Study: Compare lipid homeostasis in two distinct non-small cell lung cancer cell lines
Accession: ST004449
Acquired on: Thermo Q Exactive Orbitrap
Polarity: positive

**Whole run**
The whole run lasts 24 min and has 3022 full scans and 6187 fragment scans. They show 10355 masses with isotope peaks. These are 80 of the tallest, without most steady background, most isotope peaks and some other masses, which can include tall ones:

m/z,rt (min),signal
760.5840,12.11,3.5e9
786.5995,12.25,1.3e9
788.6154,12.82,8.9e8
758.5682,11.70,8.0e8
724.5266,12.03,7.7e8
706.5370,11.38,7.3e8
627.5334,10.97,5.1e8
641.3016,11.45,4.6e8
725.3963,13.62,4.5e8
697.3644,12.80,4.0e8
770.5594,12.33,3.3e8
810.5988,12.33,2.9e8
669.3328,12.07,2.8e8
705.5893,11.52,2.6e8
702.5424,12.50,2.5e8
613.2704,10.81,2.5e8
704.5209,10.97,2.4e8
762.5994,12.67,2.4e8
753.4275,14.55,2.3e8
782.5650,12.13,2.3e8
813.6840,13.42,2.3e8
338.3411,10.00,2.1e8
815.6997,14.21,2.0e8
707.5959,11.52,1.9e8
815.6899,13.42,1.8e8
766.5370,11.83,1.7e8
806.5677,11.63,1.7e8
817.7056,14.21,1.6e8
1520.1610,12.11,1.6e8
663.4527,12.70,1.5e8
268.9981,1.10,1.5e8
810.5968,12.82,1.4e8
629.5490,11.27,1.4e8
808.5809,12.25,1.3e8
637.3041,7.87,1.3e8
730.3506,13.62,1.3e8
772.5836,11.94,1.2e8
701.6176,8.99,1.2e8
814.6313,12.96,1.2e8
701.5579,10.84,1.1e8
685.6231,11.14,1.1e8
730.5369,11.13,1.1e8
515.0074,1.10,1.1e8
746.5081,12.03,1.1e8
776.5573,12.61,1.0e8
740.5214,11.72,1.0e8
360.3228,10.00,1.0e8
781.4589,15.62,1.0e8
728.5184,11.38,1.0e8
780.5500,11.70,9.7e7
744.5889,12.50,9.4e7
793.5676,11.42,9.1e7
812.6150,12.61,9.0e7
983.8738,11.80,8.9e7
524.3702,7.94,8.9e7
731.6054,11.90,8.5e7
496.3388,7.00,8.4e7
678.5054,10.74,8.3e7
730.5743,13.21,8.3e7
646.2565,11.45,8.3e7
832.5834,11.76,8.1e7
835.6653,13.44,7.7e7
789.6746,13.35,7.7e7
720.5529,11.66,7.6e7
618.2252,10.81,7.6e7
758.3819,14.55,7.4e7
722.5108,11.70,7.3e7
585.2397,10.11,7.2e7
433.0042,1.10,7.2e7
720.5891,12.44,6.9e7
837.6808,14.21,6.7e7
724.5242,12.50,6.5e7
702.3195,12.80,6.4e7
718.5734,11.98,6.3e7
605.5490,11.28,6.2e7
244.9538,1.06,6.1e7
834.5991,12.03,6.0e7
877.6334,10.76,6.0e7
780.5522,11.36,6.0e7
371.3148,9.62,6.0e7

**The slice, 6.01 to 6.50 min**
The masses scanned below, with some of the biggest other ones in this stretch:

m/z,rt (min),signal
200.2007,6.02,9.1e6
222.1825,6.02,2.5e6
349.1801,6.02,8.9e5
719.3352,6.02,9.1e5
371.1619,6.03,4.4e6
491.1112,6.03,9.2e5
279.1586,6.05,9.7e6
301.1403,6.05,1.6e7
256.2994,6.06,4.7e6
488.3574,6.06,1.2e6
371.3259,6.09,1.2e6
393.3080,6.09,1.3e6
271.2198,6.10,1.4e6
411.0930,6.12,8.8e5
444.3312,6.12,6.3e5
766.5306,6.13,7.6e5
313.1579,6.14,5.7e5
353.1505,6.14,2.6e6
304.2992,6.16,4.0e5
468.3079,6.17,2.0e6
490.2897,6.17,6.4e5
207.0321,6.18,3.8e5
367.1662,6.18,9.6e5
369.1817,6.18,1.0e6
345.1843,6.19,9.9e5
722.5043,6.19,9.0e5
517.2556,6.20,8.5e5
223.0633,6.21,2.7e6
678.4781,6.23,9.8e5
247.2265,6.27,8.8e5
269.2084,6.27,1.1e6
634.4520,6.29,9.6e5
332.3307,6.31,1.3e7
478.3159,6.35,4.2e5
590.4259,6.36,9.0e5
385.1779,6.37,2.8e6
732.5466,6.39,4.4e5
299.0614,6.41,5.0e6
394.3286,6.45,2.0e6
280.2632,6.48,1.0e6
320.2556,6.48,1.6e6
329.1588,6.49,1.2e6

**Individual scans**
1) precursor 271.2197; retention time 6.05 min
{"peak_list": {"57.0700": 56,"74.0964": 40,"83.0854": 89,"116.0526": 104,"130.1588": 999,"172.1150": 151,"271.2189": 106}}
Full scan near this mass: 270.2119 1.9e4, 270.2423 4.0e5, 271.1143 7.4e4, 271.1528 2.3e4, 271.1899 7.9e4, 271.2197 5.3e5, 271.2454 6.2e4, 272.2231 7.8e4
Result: Ion C15H31N2S+, likely [M+H]+ of C15H30N2S; structure open. Estimated probability 1.00. Likely class: Thioureas.
Peak assignments:
- 57.0700 = C4H9+
- 83.0854 = C6H11+
- 116.0526 = C5H10NS+
- 130.1588 = C8H20N+
- 172.1150 = C9H18NS+
- 271.2189 = C15H31N2S+ precursor
Possible structures for C15H30N2S [M+H]+ (probability):
- 36% 1,1-dibutyl-3-cyclohexylthiourea, CCCCN(CCCC)C(=S)NC1CCCCC1
- 15% 3-cyclohexyl-1,1-bis(2-methylpropyl)thiourea, CC(C)CN(CC(C)C)C(=S)NC1CCCCC1
- 49% other

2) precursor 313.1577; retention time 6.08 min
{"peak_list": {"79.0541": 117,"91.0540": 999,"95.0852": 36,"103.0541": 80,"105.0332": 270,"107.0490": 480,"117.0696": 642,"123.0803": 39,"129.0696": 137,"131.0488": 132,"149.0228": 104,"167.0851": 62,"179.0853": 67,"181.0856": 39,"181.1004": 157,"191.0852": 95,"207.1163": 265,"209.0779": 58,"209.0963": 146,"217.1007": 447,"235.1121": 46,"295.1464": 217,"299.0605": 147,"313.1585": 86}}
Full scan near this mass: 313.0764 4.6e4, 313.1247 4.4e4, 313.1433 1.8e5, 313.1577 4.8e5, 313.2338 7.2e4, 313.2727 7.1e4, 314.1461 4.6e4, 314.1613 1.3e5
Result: Ion C23H21O+, likely [M+H]+ of C23H20O; structure open. Estimated probability 0.79.
Peak assignments:
- 79.0541 = C6H7+
- 91.0540 = C7H7+
- 103.0541 = C8H7+
- 105.0332 = C7H5O+
- 107.0490 = C7H7O+
- 117.0696 = C9H9+
- 129.0696 = C10H9+
- 131.0488 = C9H7O+
- 167.0851 = C13H11+
- 179.0853 = C14H11+
- 181.1004 = C14H13+
- 191.0852 = C15H11+
- 207.1163 = C16H15+
- 209.0963 = C15H13O+
- 217.1007 = C17H13+
- 235.1121 = C17H15O+
- 295.1464 = C23H19+
- 313.1585 = C23H21O+ precursor

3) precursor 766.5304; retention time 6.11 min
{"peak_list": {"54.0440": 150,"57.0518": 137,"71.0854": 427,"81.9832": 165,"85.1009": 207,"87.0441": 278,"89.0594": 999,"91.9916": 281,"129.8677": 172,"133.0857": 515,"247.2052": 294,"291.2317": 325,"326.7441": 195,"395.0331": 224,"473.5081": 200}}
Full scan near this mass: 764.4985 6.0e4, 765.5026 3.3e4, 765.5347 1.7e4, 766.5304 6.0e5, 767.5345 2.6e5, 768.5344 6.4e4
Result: Tentatively CCCCCCCCCc1ccc(OCCOCCOCCOCCOCCOCCOCCOCCOCCOCCOCCOCCO)cc1 or a related isomer (C39H72O13, [M+NH4]+). Estimated probability 0.52. Likely class: Phenol ethers.
Peak assignments:
- 71.0854 = C5H11+
- 85.1009 = C6H13+
- 87.0441 = C4H7O2+
- 89.0594 = C4H9O2+
- 133.0857 = C6H13O3+
- 247.2052 = C17H27O+
- 291.2317 = C19H31O2+
- 473.5081 = C34H65+
Possible structures for C39H72O13 [M+NH4]+ (probability):
- 33% CCCCCCCCCc1ccc(OCCOCCOCCOCCOCCOCCOCCOCCOCCOCCOCCOCCO)cc1
- 10% CCCCCCC(C)(C)c1ccc(OCCOCCOCCOCCOCCOCCOCCOCCOCCOCCOCCOCCO)cc1
- 6% CCC(C)CCC(CC)c1ccc(OCCOCCOCCOCCOCCOCCOCCOCCOCCOCCOCCOCCO)cc1
- 3% CCCCC(CCCC)c1ccc(OCCOCCOCCOCCOCCOCCOCCOCCOCCOCCOCCOCCO)cc1
- 48% other

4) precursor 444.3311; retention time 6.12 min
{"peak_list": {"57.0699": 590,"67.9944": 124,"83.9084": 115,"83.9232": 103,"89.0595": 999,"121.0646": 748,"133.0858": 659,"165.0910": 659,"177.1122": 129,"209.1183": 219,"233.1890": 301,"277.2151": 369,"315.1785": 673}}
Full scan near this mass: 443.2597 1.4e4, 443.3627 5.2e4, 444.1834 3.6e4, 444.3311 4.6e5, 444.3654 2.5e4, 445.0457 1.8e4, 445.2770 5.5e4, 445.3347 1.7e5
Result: Likely CC(C)(C)CC(C)(C)c1ccc(OCCOCCOCCOCCOCCO)cc1 (C24H42O6, [M+NH4]+). Estimated probability 0.75.
Peak assignments:
- 57.0699 = C4H9+ from *C(C)(C)C
- 121.0646 = C8H9O+
- 165.0910 = C10H13O2+
- 233.1890 = C16H25O+ from *CCOc1ccc(C(C)(C)CC(C)(C)C)cc1
- 315.1785 = C16H27O6+ from *c1ccc(OCCOCCOCCOCCOCCO)cc1
Possible structures for C24H42O6 [M+NH4]+ (probability):
- 75% CC(C)(C)CC(C)(C)c1ccc(OCCOCCOCCOCCOCCO)cc1
- 25% other

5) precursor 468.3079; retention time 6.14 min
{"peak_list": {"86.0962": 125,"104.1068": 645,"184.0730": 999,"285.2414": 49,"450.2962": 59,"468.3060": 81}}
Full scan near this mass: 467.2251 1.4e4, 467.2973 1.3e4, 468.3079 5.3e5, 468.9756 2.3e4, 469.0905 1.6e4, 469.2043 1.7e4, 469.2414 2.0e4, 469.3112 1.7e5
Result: Level 3: LPC 14:0 | C22H46NO7P | [M+H]+. The spectrum gives chain length, not branching or attachment site.
Peak assignments:
- 86.0962 = C5H12N+
- 104.1068 = C5H14NO+
- 184.0730 = C5H15NO4P+
- 285.2414 = C17H33O3+
- 450.2962 = C22H45NO6P+
- 468.3060 = C22H47NO7P+ precursor

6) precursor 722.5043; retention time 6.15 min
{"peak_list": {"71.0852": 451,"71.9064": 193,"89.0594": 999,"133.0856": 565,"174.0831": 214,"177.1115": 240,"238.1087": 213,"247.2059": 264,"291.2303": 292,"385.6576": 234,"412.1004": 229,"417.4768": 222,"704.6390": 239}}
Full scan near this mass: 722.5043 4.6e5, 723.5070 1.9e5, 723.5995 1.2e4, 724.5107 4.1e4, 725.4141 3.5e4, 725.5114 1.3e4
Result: Tentatively CCCCCCCCCc1ccc(OCCOCCOCCOCCOCCOCCOCCOCCOCCOCCOCCO)cc1 (C37H68O12, [M+NH4]+). Estimated probability 0.57. Likely class: Phenol ethers.
Peak assignments:
- 71.0852 = C5H11+
- 89.0594 = C4H9O2+
- 133.0856 = C6H13O3+
- 177.1115 = C8H17O4+
- 247.2059 = C17H27O+
- 291.2303 = C19H31O2+
Possible structures for C37H68O12 [M+NH4]+ (probability):
- 57% CCCCCCCCCc1ccc(OCCOCCOCCOCCOCCOCCOCCOCCOCCOCCOCCO)cc1
- 43% other

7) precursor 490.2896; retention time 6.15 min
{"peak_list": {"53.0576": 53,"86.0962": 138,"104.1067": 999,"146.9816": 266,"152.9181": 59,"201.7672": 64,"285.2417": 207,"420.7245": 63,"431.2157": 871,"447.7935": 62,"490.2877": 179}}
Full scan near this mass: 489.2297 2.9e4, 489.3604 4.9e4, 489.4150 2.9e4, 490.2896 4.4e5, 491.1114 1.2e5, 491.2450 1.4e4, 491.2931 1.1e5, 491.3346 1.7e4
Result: Comes out with scan 5, and the two masses fit one molecule, C22H46NO7P, as [M+H]+ there and [M+Na]+ here. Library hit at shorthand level: LPC 14:0 | C22H46NO7P | [M+Na]+. The spectrum gives chain length, not branching or attachment site. Class: lysophosphatidylcholine.
Peak assignments:
- 86.0962 = C5H12N+
- 104.1067 = C5H14NO+
- 146.9816 = C2H5NaO4P+
- 285.2417 = C17H33O3+
- 431.2157 = C19H37NaO7P+
- 490.2877 = C22H46NNaO7P+ precursor

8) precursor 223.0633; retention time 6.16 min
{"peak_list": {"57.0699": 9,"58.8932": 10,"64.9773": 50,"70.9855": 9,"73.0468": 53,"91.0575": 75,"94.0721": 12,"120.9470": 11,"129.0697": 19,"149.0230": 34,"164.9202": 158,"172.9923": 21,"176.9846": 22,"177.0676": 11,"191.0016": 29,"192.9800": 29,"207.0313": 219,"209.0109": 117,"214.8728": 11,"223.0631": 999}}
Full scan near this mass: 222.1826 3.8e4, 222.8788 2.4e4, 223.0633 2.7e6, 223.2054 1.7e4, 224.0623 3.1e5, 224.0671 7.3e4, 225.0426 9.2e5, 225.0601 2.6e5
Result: Likely siloxane background ion. Estimated probability 0.95.

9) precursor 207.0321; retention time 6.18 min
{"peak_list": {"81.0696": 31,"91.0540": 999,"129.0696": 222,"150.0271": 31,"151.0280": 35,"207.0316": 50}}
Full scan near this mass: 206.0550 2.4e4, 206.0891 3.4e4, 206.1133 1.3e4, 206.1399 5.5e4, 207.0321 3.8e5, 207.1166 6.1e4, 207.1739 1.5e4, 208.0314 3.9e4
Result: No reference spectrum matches. No confident formula. Fragments with one fitting formula: 91.0540 C7H7+. Possible markers: 91.0540 (benzyl or tropylium).

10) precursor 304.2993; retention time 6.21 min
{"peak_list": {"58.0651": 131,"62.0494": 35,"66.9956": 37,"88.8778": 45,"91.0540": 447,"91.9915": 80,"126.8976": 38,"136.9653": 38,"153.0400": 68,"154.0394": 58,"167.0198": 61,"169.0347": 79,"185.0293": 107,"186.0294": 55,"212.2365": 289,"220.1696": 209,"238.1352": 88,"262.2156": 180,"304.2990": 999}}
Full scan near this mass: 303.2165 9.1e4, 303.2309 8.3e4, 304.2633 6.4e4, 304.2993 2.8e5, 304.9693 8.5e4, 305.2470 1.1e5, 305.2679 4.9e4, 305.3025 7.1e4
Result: Tentatively Benzododecinium, CCCCCCCCCCCC[N+](C)(C)Cc1ccccc1 or a related isomer (C21H38N, [M]+).

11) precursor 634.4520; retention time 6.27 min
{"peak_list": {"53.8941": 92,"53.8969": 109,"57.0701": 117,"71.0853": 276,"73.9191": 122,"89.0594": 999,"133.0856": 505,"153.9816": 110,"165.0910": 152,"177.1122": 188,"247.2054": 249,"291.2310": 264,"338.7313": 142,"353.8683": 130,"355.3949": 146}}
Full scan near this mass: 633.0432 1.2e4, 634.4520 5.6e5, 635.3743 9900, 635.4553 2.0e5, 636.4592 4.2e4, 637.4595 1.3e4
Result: [M+NH4]+ of C33H60O10. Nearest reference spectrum Nonoxynol-9, CCCCCCCCCc1ccc(OCCOCCOCCOCCOCCOCCOCCOCCOCCO)cc1; the fit is partial, so an isomer is as likely.
Peak assignments:
- 57.0701 = C4H9+
- 71.0853 = C5H11+
- 89.0594 = C4H9O2+
- 133.0856 = C6H13O3+
- 165.0910 = C10H13O2+
- 177.1122 = C8H17O4+
- 247.2054 = C17H27O+
- 291.2310 = C19H31O2+

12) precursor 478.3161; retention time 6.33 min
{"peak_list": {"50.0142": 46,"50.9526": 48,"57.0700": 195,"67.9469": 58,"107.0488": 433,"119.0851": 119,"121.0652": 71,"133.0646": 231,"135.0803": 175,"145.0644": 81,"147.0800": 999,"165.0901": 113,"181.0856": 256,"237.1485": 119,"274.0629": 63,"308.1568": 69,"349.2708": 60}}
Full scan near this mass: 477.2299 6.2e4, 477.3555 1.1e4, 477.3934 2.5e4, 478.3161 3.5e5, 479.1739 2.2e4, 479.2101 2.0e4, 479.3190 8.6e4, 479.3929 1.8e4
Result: Ion formula probably C27H44NO6+. Estimated probability 0.51.
Peak assignments:
- 57.0700 = C4H9+
- 107.0488 = C7H7O+
- 119.0851 = C9H11+
- 121.0652 = C8H9O+
- 133.0646 = C9H9O+
- 135.0803 = C9H11O+
- 145.0644 = C10H9O+
- 147.0800 = C10H11O+
- 165.0901 = C10H13O2+
- 181.0856 = C10H13O3+
- 237.1485 = C14H21O3+

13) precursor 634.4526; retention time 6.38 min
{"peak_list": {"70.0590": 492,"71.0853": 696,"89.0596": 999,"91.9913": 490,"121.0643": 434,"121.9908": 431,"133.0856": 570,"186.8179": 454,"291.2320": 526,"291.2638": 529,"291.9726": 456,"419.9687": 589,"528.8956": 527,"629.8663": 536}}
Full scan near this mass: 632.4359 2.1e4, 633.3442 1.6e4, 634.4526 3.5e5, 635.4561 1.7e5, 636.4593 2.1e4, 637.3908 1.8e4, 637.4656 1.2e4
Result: Tentatively Nonoxynol-9, CCCCCCCCCc1ccc(OCCOCCOCCOCCOCCOCCOCCOCCOCCO)cc1 (C33H60O10, [M+NH4]+). Much of the strong signal is not assigned to this ion.

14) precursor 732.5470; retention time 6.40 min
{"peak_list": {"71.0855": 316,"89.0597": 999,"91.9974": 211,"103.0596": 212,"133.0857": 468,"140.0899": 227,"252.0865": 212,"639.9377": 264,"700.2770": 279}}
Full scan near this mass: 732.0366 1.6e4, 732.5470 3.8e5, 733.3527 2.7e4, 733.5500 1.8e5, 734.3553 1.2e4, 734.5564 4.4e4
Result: Ion formula probably C36H78NO13+. Estimated probability 0.72.
Peak assignments:
- 71.0855 = C5H11+
- 89.0597 = C4H9O2+
- 133.0857 = C6H13O3+
- 252.0865 = C12H14NO5+

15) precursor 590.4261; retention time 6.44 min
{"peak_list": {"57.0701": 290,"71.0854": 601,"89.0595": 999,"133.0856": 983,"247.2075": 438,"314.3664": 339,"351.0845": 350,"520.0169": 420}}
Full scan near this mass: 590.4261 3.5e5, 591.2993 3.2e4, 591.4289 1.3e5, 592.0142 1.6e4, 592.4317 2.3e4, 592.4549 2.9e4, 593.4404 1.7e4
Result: Tentatively CCCCCCCCCc1ccc(OCCOCCOCCOCCOCCOCCOCCOCCO)cc1 or a related isomer (C31H56O9, [M+NH4]+). Estimated probability 0.51.
Peak assignments:
- 57.0701 = C4H9+
- 71.0854 = C5H11+
Possible structures for C31H56O9 [M+NH4]+ (probability):
- 42% CCCCCCCCCc1ccc(OCCOCCOCCOCCOCCOCCOCCOCCO)cc1
- 58% other

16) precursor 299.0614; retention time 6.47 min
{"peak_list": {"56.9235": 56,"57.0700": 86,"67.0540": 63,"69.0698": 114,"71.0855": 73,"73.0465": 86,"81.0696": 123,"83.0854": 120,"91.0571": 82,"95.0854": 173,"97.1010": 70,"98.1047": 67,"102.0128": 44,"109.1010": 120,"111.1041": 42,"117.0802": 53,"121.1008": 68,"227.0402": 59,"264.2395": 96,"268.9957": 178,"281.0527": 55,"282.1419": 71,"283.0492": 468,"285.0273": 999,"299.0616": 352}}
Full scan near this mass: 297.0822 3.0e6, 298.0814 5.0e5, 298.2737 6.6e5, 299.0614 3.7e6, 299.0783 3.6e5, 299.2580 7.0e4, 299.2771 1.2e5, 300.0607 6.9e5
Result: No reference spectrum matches. No confident formula. Fragments with one fitting formula: 97.1010 C7H13+, 95.0854 C7H11+, 83.0854 C6H11+, 81.0696 C6H9+, 71.0855 C5H11+, 69.0698 C5H9+, 67.0540 C5H7+, 57.0700 C4H9+.

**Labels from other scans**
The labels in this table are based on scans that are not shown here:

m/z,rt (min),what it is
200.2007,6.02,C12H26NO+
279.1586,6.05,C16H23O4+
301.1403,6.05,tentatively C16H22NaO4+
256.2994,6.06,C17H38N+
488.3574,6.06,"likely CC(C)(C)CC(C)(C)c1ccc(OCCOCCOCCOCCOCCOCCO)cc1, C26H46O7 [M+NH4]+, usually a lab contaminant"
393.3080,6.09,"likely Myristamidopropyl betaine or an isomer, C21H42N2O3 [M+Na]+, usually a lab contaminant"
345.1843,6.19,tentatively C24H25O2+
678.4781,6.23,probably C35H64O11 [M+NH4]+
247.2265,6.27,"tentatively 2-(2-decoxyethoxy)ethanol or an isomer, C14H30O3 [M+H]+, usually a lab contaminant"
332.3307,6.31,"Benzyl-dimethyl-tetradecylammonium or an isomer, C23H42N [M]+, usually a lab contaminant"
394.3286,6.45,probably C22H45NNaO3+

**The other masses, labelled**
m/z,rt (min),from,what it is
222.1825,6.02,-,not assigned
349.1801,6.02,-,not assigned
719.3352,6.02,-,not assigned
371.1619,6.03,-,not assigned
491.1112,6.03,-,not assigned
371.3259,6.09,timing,"probably [M+H]+ of the molecule that gives 393.3080 (likely Myristamidopropyl betaine or an isomer), usually a lab contaminant"
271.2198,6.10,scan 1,probably C15H30N2S [M+H]+
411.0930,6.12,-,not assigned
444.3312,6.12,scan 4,"likely CC(C)(C)CC(C)(C)c1ccc(OCCOCCOCCOCCOCCO)cc1, C24H42O6 [M+NH4]+, usually a lab contaminant"
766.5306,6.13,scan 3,"tentatively CCCCCCCCCc1ccc(OCCOCCOCCOCCOCCOCCOCCOCCOCCOCCOCCOCCO)cc1 or an isomer, C39H72O13 [M+NH4]+, usually a lab contaminant"
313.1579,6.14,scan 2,probably C23H20O [M+H]+
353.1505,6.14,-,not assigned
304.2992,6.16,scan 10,"tentatively Benzododecinium or an isomer, C21H38N [M]+, usually a lab contaminant"
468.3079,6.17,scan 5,"LPC 14:0, C22H46NO7P [M+H]+"
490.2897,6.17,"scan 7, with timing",probably [M+Na]+ of the molecule that gives 468.3079 (LPC 14:0)
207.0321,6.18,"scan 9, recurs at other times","not assigned (perhaps background, or a peak's tail)"
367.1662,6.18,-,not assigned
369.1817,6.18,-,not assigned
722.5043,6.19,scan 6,"tentatively CCCCCCCCCc1ccc(OCCOCCOCCOCCOCCOCCOCCOCCOCCOCCOCCO)cc1, C37H68O12 [M+NH4]+, usually a lab contaminant"
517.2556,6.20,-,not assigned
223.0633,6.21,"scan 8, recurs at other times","probably a siloxane background ion (perhaps background, or a peak's tail)"
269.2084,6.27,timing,"probably [M+Na]+ of the molecule that gives 247.2265 (tentatively 2-(2-decoxyethoxy)ethanol or an isomer), usually a lab contaminant"
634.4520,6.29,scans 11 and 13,"tentatively Nonoxynol-9 or an isomer, C33H60O10 [M+NH4]+, usually a lab contaminant"
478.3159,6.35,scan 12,tentatively C27H44NO6+
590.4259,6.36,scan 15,"tentatively CCCCCCCCCc1ccc(OCCOCCOCCOCCOCCOCCOCCOCCO)cc1 or an isomer, C31H56O9 [M+NH4]+, usually a lab contaminant"
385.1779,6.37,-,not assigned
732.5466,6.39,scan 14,tentatively C36H78NO13+
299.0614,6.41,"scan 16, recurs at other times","not assigned (perhaps background, or a peak's tail)"
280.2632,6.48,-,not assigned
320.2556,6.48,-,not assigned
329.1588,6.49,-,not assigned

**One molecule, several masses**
- At 6.09 min, 2 masses probably come from one molecule, likely Myristamidopropyl betaine or an isomer (C21H42N2O3), usually a lab contaminant: 393.3080 [M+Na]+ and 371.3259 [M+H]+.
- At 6.17 min, 2 masses probably come from one molecule, LPC 14:0 (C22H46NO7P): 468.3079 [M+H]+ and 490.2897 [M+Na]+.
- At 6.27 min, 2 masses probably come from one molecule, tentatively 2-(2-decoxyethoxy)ethanol or an isomer (C14H30O3), usually a lab contaminant: 247.2265 [M+H]+ and 269.2084 [M+Na]+.